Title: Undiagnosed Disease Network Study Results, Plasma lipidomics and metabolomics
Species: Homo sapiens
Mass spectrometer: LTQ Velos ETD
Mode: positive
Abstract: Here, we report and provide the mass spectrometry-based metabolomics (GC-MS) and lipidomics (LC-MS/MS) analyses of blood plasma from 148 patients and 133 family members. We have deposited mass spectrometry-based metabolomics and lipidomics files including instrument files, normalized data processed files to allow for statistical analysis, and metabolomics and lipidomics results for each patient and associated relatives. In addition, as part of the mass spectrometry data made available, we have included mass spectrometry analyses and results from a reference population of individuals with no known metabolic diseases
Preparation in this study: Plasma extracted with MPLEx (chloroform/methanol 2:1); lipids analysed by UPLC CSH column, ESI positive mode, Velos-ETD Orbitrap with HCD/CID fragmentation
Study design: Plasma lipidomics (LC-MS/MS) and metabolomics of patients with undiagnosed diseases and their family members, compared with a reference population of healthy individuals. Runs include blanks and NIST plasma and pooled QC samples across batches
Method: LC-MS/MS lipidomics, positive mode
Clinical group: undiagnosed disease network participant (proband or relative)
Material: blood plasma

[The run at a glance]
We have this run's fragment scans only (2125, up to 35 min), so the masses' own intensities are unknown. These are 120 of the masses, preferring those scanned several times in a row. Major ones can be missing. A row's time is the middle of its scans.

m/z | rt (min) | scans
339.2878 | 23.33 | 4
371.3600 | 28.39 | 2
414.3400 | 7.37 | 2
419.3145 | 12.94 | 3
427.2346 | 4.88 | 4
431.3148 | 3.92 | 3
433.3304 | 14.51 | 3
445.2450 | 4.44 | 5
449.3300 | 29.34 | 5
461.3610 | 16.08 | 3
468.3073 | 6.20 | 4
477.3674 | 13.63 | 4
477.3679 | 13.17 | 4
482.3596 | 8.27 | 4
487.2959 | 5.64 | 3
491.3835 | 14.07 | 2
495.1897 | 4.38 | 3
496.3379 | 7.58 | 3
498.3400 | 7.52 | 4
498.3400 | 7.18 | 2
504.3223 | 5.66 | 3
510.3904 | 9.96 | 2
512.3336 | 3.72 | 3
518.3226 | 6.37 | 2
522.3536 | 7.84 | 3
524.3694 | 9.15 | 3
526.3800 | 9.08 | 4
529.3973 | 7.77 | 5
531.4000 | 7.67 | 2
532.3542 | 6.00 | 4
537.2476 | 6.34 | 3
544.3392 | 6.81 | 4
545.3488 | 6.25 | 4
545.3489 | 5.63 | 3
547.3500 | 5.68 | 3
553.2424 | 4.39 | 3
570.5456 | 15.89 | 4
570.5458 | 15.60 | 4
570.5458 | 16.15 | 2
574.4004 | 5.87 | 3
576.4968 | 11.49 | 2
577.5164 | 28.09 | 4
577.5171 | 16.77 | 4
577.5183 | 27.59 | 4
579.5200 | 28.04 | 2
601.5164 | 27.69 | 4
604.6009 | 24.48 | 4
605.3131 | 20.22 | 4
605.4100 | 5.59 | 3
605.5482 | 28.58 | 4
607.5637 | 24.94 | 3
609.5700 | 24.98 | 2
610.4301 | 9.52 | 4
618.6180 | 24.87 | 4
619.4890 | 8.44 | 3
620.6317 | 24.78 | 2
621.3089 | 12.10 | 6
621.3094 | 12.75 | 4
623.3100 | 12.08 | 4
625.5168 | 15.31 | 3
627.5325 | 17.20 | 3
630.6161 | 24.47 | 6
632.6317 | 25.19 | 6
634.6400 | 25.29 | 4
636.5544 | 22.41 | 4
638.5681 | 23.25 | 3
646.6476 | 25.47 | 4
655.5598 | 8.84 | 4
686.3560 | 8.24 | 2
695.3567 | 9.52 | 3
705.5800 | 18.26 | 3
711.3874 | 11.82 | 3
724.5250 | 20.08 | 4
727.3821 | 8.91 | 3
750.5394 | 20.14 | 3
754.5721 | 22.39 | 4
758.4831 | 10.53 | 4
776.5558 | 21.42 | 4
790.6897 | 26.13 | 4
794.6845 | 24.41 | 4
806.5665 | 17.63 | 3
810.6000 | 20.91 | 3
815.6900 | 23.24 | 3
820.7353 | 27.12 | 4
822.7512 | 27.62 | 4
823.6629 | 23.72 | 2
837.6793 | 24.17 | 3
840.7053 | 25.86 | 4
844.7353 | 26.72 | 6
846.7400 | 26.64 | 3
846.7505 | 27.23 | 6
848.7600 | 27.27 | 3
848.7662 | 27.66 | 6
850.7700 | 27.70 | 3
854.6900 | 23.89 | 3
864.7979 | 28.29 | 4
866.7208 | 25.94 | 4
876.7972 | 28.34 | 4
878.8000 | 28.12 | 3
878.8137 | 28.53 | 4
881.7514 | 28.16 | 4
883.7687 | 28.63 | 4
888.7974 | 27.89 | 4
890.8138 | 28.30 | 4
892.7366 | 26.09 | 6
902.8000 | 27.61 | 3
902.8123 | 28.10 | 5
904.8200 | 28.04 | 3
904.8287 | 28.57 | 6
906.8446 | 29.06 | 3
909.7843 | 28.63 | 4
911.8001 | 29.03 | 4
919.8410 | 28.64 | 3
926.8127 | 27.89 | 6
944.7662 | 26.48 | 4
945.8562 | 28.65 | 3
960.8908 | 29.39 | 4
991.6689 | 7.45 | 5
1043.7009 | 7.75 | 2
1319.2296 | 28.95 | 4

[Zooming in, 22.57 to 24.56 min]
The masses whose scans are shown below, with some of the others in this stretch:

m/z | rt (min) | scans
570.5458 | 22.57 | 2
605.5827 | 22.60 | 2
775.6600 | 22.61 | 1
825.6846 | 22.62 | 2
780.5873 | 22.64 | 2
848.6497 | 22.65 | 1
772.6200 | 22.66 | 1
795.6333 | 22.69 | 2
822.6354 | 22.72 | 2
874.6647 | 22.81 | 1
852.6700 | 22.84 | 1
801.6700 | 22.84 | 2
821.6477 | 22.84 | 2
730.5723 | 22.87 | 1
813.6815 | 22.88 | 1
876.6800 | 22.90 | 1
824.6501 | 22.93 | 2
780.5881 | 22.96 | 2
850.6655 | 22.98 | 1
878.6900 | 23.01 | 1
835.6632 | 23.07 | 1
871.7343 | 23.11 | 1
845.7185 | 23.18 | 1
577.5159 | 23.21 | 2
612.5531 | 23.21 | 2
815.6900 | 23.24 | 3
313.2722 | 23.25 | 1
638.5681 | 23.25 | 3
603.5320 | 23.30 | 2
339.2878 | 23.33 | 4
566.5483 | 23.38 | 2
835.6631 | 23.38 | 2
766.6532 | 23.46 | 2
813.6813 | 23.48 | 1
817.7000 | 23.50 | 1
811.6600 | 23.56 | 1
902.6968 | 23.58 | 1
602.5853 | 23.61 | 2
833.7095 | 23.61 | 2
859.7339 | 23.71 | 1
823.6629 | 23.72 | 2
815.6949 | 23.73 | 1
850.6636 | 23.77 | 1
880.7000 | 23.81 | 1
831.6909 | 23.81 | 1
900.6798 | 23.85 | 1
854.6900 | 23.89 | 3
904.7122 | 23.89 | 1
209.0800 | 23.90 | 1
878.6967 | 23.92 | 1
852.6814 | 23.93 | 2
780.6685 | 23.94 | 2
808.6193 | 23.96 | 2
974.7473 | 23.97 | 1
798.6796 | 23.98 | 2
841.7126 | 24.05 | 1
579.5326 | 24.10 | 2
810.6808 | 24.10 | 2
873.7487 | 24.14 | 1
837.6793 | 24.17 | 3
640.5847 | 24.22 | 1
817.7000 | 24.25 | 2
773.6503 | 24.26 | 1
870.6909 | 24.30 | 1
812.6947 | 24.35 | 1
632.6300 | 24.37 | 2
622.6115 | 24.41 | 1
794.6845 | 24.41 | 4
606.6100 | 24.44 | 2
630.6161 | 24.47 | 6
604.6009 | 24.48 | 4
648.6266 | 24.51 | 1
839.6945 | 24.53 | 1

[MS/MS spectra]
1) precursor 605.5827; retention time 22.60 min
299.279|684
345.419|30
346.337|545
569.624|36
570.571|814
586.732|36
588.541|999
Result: Reads as inorganic or metal-containing ion. This scan alone may not settle the call.

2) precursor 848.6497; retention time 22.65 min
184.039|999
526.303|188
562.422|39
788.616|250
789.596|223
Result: Likely the lipid PC O-42:6 (C50H90NO7P, [M+H]+). This scan alone may not settle the call.
Peak formulas, by exact mass:
184.039: C11H6NO2+
526.303: C28H47O7P+•

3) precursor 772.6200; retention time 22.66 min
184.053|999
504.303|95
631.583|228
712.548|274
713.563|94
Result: Likely the lipid PC O-36:2 (C44H86NO7P, [M+H]+). This scan alone may not settle the call.

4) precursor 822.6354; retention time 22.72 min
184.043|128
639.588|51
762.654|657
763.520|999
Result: Tentative composition C48H89NO7P+. This scan alone may not settle the call. Some main peaks are unassigned, so the spectrum may be mixed.

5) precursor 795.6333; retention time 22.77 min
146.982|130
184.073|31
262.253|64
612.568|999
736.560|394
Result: C44H89N2NaO6P+; most likely C44H89N2O6P as [M+Na]+. No structure assigned. Likely class: Sphingolipids.
Peak formulas, by exact mass:
146.982: C2H5NaO4P+
262.253: C18H32N+
736.560: C41H80NNaO6P+ (loss of C3H9N)

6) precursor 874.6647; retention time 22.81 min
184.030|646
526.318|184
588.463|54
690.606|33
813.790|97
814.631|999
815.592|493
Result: Ion formula C52H93NO7P+; adduct and structure open. This scan alone may not settle the call.

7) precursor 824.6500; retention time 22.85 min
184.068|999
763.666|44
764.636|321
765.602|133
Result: Ion formula C48H91NO7P+; adduct and structure open. Some main peaks are unassigned, so the spectrum may be mixed.

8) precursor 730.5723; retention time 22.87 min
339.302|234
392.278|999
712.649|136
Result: Ion formula C41H81NO7P+; adduct and structure open. Likely class: Glycerophospholipids. This scan alone may not settle the call.
Peak formulas, by exact mass:
392.278: C23H38NO4+

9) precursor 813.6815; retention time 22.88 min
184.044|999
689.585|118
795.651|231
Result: Likely the lipid SM 42:2;O2 (C47H93N2O6P, [M+H]+). This scan alone may not settle the call.
Peak formulas, by exact mass:
689.585: C40H82O6P+
795.651: C47H90NO6P+•

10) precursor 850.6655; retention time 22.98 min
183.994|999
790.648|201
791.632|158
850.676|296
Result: Likely the lipid PC 42:3 (C50H94NO8P, [M+H-H2O]+). This scan alone may not settle the call.
Peak formulas, by exact mass:
790.648: C48H89NO5P+ (loss of C2H4O2)
791.632: C48H88O6P+ (loss of C2H5NO)
850.676: C50H93NO7P+ precursor

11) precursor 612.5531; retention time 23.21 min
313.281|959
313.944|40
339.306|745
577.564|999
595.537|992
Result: Ion formula C37H74NO5+; adduct and structure open. This scan alone may not settle the call. Some main peaks are unassigned, so the spectrum may be mixed.

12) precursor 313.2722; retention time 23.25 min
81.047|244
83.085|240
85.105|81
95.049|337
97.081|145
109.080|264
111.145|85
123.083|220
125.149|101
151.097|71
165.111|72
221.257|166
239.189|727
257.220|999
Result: Ion formula C19H37O3+; adduct and structure open. This scan alone may not settle the call. Some main peaks are unassigned, so the spectrum may be mixed.

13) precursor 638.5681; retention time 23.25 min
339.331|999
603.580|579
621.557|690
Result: Reads as inorganic or metal-containing ion.

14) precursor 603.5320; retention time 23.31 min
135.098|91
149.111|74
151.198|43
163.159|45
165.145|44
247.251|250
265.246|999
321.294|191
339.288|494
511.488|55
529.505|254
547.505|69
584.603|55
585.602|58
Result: Tentative composition C39H71O4+.

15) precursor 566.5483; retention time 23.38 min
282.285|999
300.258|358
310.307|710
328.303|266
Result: Tentative composition C36H72NO3+. Some main peaks are unassigned, so the spectrum may be mixed.

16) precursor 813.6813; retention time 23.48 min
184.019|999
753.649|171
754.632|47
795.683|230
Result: Tentative composition C47H94N2O6P+. This scan alone may not settle the call.

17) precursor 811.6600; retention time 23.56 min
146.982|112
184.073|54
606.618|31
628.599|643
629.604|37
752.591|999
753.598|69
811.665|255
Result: Likely the lipid SM 40:0;O2 (C45H93N2O6P, [M+Na]+).
Peak formulas, by exact mass:
146.982: C2H5NaO4P+
752.591: C42H84NNaO6P+ (loss of C3H9N)
811.665: C45H93N2NaO6P+ precursor

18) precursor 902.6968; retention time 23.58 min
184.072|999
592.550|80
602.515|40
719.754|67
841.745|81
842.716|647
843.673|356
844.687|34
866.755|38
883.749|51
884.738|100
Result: C54H97NO7P+; most likely C54H96NO7P as [M+H]+. No structure assigned.

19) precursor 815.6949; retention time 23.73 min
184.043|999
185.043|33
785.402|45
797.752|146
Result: A weak lead: SM 42:1;O2, C47H95N2O6P, [M+H]+. This scan alone may not settle the call.

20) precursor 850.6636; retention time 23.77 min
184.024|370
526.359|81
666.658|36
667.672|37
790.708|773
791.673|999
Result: Tentative composition C50H93NO7P+.

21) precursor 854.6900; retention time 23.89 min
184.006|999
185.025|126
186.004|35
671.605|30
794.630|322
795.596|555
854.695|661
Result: Tentative composition C50H95NO7P+. The selected precursor is its M+2 isotope peak.

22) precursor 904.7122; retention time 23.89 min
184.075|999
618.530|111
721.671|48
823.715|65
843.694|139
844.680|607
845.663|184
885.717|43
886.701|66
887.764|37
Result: Likely the lipid PC O-46:6 (C54H98NO7P, [M+H]+).
Peak formulas, by exact mass:
184.075: C12H10NO+
843.694: C53H96O5P+ (loss of CH3NO2)
845.663: C51H92NO6P+•
886.701: C54H97NO6P+ (loss of H2O)

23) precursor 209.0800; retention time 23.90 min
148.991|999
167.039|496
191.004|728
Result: Ion formula C11H13O4+; adduct and structure open. This scan alone may not settle the call. Some main peaks are unassigned, so the spectrum may be mixed.

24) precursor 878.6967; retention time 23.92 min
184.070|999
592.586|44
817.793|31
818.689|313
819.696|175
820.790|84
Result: Tentative composition C52H97NO7P+.

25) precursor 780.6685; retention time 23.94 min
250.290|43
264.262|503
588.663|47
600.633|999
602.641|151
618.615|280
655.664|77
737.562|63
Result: Tentative composition C47H90NO7+.

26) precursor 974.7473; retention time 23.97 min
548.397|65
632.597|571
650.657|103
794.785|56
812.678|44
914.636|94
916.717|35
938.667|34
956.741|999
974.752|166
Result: Likely the lipid Hex2Cer 42:1;O2 (C54H103NO13, [M+H]+).
Peak formulas, by exact mass:
632.597: C41H78NO3+
956.741: C54H102NO12+ (loss of H2O)
974.752: C54H104NO13+ precursor

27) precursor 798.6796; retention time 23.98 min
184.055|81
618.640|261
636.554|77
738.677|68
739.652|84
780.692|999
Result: Tentative composition C47H92NO8+.

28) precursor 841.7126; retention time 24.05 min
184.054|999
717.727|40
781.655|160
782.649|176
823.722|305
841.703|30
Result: Tentative composition C49H98N2O6P+. Some main peaks are unassigned, so the spectrum may be mixed.

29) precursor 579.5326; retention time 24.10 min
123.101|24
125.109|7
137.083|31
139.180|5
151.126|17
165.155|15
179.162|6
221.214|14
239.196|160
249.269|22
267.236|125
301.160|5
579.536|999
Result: Ion formula C37H71O4+; adduct and structure open. This scan alone may not settle the call.

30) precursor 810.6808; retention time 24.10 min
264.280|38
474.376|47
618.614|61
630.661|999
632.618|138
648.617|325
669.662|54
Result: Tentative composition C48H92NO8+. This scan alone may not settle the call.

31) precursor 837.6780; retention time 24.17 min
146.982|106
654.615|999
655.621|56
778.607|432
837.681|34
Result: Likely the lipid SM 42:1;O2 (C47H95N2O6P, [M+Na]+).
Peak formulas, by exact mass:
146.982: C2H5NaO4P+
778.607: C44H86NNaO6P+ (loss of C3H9N)
837.681: C47H95N2NaO6P+ precursor

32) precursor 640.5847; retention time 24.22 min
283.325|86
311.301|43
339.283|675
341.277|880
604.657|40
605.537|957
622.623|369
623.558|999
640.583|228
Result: Tentative composition C39H78NO5+. This scan alone may not settle the call.

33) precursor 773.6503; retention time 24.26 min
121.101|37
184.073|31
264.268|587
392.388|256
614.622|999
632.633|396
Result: Likely the lipid PE-Cer 42:1;O2 (C44H89N2O6P, [M+H]+).
Peak formulas, by exact mass:
264.268: C18H34N+
392.388: C26H50NO+
614.622: C42H80NO+
632.633: C42H82NO2+

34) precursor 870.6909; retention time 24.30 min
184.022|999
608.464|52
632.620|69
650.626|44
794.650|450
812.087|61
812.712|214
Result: Tentative composition C50H97NO8P+. This scan alone may not settle the call.

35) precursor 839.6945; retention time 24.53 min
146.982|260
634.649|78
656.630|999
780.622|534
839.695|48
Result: C47H97N2NaO6P+; most likely C47H97N2O6P as [M+Na]+. No structure assigned.
Peak formulas, by exact mass:
146.982: C2H5NaO4P+
634.649: C42H84NO2+
780.622: C44H88NNaO6P+ (loss of C3H9N)
839.695: C47H97N2NaO6P+ precursor

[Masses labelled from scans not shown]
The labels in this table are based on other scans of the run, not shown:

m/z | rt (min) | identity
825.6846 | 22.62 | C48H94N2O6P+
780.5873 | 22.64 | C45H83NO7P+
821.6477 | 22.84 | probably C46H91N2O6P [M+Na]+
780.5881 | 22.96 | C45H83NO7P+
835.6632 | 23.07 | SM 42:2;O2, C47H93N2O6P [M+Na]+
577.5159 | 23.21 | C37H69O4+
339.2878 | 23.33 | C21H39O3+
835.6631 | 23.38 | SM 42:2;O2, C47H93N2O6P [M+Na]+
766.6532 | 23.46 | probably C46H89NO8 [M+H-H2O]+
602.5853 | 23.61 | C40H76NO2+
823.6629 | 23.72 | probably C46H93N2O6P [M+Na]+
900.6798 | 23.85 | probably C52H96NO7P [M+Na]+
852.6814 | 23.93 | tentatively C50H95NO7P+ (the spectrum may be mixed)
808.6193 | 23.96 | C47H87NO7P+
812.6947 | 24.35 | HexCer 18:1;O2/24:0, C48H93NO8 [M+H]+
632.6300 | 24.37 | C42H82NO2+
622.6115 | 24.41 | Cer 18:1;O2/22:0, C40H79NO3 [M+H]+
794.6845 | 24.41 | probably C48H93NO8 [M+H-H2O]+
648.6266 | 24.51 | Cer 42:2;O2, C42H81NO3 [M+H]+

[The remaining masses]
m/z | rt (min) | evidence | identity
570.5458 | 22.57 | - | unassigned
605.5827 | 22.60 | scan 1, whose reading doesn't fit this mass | unassigned
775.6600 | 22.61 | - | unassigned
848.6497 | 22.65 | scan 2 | likely PC O-42:6, C50H90NO7P [M+H]+
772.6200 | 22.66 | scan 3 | likely PC O-36:2, C44H86NO7P [M+H]+
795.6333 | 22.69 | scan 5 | probably C44H89N2O6P [M+Na]+
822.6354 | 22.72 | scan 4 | tentatively C48H89NO7P+ (the spectrum may be mixed)
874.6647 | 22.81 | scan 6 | probably C52H93NO7P+
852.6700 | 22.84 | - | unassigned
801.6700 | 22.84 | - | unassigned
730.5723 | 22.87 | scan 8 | probably C41H81NO7P+
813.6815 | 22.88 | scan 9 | likely SM 42:2;O2, C47H93N2O6P [M+H]+
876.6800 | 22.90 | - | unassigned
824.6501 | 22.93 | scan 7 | probably C48H91NO7P+ (the spectrum may be mixed)
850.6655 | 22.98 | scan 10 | likely PC 42:3, C50H94NO8P [M+H-H2O]+
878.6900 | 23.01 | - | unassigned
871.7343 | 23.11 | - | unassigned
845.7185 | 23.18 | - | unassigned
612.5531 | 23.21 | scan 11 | probably C37H74NO5+ (the spectrum may be mixed)
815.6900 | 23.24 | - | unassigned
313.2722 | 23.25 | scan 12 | probably C19H37O3+ (the spectrum may be mixed)
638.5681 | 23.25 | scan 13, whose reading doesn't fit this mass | unassigned
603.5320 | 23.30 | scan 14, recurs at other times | tentatively C39H71O4+ (perhaps background, or a peak's tail)
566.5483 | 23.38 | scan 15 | tentatively C36H72NO3+ (the spectrum may be mixed)
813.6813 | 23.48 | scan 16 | tentatively C47H94N2O6P+
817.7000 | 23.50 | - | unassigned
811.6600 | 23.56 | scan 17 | likely SM 40:0;O2, C45H93N2O6P [M+Na]+
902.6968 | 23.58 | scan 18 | probably C54H96NO7P [M+H]+
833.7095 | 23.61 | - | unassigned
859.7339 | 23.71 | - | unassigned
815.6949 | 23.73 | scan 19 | tentatively SM 42:1;O2, C47H95N2O6P [M+H]+
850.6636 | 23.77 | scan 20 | tentatively C50H93NO7P+
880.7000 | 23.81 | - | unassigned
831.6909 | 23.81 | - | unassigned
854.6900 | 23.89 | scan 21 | perhaps an isotope peak of C50H95NO7P+
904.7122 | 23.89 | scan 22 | likely PC O-46:6, C54H98NO7P [M+H]+
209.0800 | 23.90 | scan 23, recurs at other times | probably C11H13O4+ (the spectrum may be mixed) (perhaps background, or a peak's tail)
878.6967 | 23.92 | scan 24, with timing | probably [M+H]+ of the molecule that gives 900.6798 (C52H96NO7P)
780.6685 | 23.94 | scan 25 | tentatively C47H90NO7+
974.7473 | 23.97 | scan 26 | likely Hex2Cer 42:1;O2, C54H103NO13 [M+H]+
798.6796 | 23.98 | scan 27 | tentatively C47H92NO8+
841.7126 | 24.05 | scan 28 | tentatively C49H98N2O6P+ (the spectrum may be mixed)
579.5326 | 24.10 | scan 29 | probably C37H71O4+
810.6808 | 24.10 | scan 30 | tentatively C48H92NO8+
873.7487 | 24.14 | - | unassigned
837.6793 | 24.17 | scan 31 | likely SM 42:1;O2, C47H95N2O6P [M+Na]+
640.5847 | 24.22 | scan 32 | tentatively C39H78NO5+
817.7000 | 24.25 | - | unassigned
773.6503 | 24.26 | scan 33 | likely PE-Cer 42:1;O2, C44H89N2O6P [M+H]+
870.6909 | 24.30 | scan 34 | tentatively C50H97NO8P+
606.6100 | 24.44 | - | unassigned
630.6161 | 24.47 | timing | probably [M+H-H2O]+ of the molecule that gives 648.6266 (Cer 42:2;O2)
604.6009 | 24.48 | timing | probably [M+H-H2O]+ of the molecule that gives 622.6115 (Cer 18:1;O2/22:0)
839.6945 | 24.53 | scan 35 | probably C47H97N2O6P [M+Na]+

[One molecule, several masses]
- At 23.85 min, 2 masses probably come from one molecule, C52H96NO7P: 900.6798 [M+Na]+ and 878.6967 [M+H]+.
- At 24.41 min, 2 masses probably come from one molecule, Cer 18:1;O2/22:0 (C40H79NO3): 622.6115 [M+H]+ and 604.6009 [M+H-H2O]+.
- At 24.51 min, 2 masses probably come from one molecule, Cer 42:2;O2 (C42H81NO3): 648.6266 [M+H]+ and 630.6161 [M+H-H2O]+.